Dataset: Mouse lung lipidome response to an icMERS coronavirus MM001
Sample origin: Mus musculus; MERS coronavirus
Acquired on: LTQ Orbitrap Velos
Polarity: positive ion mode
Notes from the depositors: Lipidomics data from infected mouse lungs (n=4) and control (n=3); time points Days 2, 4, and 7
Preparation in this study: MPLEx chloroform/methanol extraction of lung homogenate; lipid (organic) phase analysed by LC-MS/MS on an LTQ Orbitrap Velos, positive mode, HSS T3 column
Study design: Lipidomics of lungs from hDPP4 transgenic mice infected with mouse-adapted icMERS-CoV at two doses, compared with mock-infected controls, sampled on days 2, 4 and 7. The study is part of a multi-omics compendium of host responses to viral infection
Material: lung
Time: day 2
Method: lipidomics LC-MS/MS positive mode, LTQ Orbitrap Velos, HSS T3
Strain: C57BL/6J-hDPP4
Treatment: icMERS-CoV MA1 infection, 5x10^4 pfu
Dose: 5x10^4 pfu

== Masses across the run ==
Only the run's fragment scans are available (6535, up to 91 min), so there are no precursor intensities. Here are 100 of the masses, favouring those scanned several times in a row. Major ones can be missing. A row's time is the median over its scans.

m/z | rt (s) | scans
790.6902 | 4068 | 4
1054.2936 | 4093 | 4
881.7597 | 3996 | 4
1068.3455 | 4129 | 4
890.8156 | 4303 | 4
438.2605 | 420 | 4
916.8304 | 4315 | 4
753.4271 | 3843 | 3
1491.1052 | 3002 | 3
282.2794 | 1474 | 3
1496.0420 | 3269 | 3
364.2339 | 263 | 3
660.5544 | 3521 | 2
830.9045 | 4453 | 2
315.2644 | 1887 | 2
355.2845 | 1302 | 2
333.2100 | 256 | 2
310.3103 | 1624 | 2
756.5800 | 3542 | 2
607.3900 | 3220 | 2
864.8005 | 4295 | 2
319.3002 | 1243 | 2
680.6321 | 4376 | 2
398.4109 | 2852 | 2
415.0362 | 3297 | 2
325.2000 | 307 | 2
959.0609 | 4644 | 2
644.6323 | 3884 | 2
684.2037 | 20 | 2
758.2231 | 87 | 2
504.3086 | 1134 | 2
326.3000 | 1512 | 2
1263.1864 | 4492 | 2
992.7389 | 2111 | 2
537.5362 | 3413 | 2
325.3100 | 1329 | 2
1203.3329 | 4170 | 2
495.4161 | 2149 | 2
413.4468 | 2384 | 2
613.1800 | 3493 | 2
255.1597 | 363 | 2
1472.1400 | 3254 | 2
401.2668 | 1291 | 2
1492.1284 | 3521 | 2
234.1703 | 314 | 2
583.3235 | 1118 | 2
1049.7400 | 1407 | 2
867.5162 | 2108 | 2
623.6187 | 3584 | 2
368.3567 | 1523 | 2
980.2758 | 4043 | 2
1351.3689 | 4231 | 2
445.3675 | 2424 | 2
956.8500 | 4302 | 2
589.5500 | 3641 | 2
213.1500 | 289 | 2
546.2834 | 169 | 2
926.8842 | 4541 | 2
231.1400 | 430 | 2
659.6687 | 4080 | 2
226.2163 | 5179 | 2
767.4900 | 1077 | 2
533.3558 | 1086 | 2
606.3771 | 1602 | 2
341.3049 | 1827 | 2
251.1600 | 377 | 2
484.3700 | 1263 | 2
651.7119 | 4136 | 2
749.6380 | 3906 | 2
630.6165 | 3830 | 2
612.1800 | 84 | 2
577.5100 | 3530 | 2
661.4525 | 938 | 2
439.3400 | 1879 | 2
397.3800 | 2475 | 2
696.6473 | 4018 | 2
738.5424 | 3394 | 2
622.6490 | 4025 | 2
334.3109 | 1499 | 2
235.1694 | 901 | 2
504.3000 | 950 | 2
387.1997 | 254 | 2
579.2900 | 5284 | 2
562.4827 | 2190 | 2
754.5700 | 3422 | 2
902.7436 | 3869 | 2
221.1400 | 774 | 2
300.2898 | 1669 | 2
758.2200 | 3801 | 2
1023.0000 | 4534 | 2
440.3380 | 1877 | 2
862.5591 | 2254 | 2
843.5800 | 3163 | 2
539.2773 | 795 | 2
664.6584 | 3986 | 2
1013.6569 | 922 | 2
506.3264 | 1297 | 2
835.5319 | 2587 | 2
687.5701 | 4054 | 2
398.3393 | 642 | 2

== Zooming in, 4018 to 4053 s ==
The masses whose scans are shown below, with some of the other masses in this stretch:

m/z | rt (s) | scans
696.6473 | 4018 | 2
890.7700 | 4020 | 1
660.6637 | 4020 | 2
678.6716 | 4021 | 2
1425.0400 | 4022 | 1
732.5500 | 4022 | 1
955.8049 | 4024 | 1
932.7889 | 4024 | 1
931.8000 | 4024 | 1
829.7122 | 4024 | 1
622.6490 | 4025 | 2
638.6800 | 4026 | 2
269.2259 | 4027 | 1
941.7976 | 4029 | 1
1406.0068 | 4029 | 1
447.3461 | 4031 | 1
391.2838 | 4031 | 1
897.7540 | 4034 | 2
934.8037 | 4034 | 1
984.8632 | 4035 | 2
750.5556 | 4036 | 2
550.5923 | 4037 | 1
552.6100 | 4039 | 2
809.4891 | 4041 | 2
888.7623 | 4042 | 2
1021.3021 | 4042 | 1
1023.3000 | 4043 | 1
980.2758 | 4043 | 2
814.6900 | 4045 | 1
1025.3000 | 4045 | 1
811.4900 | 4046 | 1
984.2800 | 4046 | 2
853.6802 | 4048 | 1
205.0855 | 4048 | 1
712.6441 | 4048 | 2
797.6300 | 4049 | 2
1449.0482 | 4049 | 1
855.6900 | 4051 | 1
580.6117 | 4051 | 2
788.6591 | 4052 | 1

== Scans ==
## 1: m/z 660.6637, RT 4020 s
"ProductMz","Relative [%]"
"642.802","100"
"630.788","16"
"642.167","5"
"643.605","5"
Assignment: The ion is C44H86NO2+. A better scan would help confirm this. Some main peaks are unassigned, so the spectrum may be mixed.

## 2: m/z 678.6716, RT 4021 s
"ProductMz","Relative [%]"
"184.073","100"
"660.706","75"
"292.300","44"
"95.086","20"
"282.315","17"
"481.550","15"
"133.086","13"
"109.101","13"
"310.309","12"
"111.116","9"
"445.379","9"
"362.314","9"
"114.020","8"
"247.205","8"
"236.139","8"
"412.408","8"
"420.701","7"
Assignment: Small ions: 111.116 C8H15+, 95.086 C7H11+.

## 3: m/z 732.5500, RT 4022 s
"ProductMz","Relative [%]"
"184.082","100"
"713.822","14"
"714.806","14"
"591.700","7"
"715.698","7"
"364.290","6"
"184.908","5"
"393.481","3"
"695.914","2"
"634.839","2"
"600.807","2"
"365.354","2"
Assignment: Formula candidates: C40H79NO8P+, score 0.14.

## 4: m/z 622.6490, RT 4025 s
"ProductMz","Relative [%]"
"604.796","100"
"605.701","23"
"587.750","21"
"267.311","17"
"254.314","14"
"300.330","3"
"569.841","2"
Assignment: The ion is C41H84NO2+. A better scan would help confirm this.

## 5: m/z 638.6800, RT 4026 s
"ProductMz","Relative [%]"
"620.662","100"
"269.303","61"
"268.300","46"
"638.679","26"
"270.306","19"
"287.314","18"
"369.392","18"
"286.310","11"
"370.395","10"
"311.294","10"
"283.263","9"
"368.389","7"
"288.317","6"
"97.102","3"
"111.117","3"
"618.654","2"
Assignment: Ion formula probably C42H88NO2+. A better scan would help confirm this.

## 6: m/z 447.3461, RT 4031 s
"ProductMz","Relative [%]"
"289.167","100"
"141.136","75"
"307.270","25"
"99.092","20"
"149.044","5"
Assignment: Ion formula probably C28H47O4+. A better scan would help confirm this. Some main peaks are unassigned, so the spectrum may be mixed.

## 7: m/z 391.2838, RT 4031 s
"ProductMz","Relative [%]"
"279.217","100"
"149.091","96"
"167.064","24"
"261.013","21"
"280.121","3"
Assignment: Likely siloxane background ion. A better scan would help confirm this.

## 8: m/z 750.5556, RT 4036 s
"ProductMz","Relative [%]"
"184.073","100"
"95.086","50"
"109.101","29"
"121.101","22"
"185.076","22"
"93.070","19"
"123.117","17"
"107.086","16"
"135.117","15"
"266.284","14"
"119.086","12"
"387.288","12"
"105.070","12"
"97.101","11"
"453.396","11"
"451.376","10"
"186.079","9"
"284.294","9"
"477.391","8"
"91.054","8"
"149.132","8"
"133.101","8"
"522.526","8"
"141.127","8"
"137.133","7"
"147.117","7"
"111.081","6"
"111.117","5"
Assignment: Small ions: 147.117 C11H15+, 137.133 C10H17+, 135.117 C10H15+, 133.101 C10H13+, 123.117 C9H15+, 121.101 C9H13+, 119.086 C9H11+, 111.117 C8H15+, 109.101 C8H13+, 107.086 C8H11+, 105.070 C8H9+, 97.101 C7H13+, 95.086 C7H11+, 93.070 C7H9+, 91.054 C7H7+.

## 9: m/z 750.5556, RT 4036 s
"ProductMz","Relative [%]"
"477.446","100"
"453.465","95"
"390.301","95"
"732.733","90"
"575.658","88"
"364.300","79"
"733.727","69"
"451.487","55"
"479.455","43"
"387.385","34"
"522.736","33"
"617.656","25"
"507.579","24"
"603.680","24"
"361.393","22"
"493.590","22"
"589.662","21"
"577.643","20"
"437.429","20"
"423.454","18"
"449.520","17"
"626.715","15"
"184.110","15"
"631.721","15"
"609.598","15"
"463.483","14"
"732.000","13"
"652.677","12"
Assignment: Formula candidates: C40H82NO7P2+, score 0.13.

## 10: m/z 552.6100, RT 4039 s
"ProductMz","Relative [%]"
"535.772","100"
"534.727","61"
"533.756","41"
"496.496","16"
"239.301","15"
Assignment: Likely inorganic or metal-containing ion. A better scan would help confirm this.

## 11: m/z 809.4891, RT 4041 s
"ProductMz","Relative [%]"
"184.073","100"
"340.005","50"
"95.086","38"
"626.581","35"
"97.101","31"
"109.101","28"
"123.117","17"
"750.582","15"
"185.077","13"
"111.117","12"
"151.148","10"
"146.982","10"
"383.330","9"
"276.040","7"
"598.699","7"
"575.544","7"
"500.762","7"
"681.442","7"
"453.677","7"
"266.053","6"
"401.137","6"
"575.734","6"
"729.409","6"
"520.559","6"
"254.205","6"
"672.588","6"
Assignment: Small ions: 151.148 C11H19+, 123.117 C9H15+, 111.117 C8H15+, 109.101 C8H13+, 97.101 C7H13+, 95.086 C7H11+.

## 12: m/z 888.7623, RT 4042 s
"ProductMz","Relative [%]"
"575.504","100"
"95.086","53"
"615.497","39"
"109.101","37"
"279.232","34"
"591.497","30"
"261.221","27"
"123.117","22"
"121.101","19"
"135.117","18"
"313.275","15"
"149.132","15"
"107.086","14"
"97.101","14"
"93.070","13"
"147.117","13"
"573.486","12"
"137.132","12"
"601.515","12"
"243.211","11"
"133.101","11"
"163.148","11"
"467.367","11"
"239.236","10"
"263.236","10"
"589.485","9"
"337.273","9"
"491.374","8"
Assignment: Ion formula probably C55H102NO7+.
Annotated peaks:
93.070: C7H9+
95.086: C7H11+
97.101: C7H13+
107.086: C8H11+
109.101: C8H13+
121.101: C9H13+
123.117: C9H15+
133.101: C10H13+
135.117: C10H15+
137.132: C10H17+
147.117: C11H15+
149.132: C11H17+
163.148: C12H19+
239.236: C16H31O+
243.211: C18H27+
261.221: C18H29O+
263.236: C18H31O+
279.232: C18H31O2+
313.275: C19H37O3+
337.273: C21H37O3+
467.367: C35H47+
491.374: C30H51O5+
573.486: C37H65O4+
575.504: C37H67O4+
589.485: C37H65O5+
591.497: C37H67O5+
601.515: C39H69O4+
615.497: C39H67O5+

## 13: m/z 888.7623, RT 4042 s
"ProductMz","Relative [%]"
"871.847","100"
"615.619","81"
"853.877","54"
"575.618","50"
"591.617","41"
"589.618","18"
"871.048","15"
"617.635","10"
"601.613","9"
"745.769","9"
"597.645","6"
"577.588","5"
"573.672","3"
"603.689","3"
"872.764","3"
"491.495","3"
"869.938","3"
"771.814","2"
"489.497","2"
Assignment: The ion is C55H102NO7+. A better scan would help confirm this.

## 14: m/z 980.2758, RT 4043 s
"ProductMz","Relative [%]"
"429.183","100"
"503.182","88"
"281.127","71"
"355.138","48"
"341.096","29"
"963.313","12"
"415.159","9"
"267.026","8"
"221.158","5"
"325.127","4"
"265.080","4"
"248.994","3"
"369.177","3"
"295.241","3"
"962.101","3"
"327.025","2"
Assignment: Likely siloxane background ion. A better scan would help confirm this.

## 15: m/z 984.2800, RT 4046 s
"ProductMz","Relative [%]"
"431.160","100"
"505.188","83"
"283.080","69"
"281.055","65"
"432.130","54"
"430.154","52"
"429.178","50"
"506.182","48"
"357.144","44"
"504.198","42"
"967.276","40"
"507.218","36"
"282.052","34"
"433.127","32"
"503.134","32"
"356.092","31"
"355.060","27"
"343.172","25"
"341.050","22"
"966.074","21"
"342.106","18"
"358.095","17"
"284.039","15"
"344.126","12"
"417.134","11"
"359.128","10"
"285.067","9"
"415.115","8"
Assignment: Likely siloxane background ion. A better scan would help confirm this.

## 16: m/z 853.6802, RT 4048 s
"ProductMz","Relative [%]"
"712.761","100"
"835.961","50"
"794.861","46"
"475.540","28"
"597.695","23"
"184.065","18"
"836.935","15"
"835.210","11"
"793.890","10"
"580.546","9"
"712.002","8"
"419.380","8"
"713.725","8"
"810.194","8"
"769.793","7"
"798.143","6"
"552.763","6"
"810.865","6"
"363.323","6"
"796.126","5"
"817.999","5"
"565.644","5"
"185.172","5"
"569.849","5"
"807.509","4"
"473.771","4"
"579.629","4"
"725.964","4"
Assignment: The ion is C49H94N2O7P+. A better scan would help confirm this.

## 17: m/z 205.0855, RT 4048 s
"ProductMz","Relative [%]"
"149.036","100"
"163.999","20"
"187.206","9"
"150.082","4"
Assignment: Ion formula probably C12H13O3+. Some main peaks are unassigned, so the spectrum may be mixed.

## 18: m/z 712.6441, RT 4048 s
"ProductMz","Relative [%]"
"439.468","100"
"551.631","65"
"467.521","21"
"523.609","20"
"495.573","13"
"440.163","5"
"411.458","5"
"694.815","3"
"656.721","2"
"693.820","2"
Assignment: Ion formula probably C43H86NO6+.

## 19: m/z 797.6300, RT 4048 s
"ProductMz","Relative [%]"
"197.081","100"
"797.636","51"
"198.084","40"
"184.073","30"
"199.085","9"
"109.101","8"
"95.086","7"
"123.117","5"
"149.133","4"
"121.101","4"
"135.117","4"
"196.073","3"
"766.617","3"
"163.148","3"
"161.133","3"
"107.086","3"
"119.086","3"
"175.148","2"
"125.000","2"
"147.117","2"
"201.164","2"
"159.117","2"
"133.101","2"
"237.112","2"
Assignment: Small ions: 123.117 C9H15+, 109.101 C8H13+, 95.086 C7H11+.

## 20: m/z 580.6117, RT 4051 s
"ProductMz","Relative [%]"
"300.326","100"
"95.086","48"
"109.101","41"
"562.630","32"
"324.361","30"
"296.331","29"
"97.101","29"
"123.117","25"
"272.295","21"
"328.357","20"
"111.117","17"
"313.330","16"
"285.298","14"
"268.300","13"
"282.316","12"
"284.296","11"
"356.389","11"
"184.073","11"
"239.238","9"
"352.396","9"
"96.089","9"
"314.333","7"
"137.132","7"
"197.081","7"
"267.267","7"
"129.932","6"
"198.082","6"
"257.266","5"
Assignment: Small ions: 137.132 C10H17+, 123.117 C9H15+, 111.117 C8H15+, 109.101 C8H13+, 97.101 C7H13+, 95.086 C7H11+.

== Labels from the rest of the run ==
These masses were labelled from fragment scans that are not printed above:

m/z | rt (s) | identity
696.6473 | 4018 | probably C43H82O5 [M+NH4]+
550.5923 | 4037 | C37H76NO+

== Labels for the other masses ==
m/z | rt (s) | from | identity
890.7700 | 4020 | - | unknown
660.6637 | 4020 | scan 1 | probably C44H86NO2+ (the spectrum may be mixed)
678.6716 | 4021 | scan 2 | unknown
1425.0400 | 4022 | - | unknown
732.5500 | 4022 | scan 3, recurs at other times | unknown (perhaps background, or a peak's tail)
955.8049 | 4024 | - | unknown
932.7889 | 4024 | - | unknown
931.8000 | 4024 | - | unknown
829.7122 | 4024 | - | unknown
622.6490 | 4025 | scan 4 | probably C41H84NO2+
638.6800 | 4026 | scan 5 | tentatively C42H88NO2+
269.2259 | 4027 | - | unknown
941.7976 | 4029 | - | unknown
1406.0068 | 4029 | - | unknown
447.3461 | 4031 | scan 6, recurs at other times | tentatively C28H47O4+ (the spectrum may be mixed) (perhaps background, or a peak's tail)
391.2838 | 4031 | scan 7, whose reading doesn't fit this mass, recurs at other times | unknown (perhaps background, or a peak's tail)
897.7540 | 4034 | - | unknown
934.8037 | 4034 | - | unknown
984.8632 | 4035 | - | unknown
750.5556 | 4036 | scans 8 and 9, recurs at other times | unknown (perhaps background, or a peak's tail)
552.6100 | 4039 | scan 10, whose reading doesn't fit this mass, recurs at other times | unknown (perhaps background, or a peak's tail)
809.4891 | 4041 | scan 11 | unknown
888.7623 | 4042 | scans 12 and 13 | tentatively C55H102NO7+
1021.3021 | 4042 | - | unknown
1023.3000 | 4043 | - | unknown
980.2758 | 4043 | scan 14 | probably a siloxane background ion
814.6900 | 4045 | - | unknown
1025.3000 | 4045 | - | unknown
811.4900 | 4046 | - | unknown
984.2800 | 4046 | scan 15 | probably a siloxane background ion
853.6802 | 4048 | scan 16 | probably C49H94N2O7P+
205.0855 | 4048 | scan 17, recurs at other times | tentatively C12H13O3+ (the spectrum may be mixed) (perhaps background, or a peak's tail)
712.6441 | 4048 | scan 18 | tentatively C43H86NO6+
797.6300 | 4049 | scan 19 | unknown
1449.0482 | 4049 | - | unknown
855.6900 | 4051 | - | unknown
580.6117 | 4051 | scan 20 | unknown
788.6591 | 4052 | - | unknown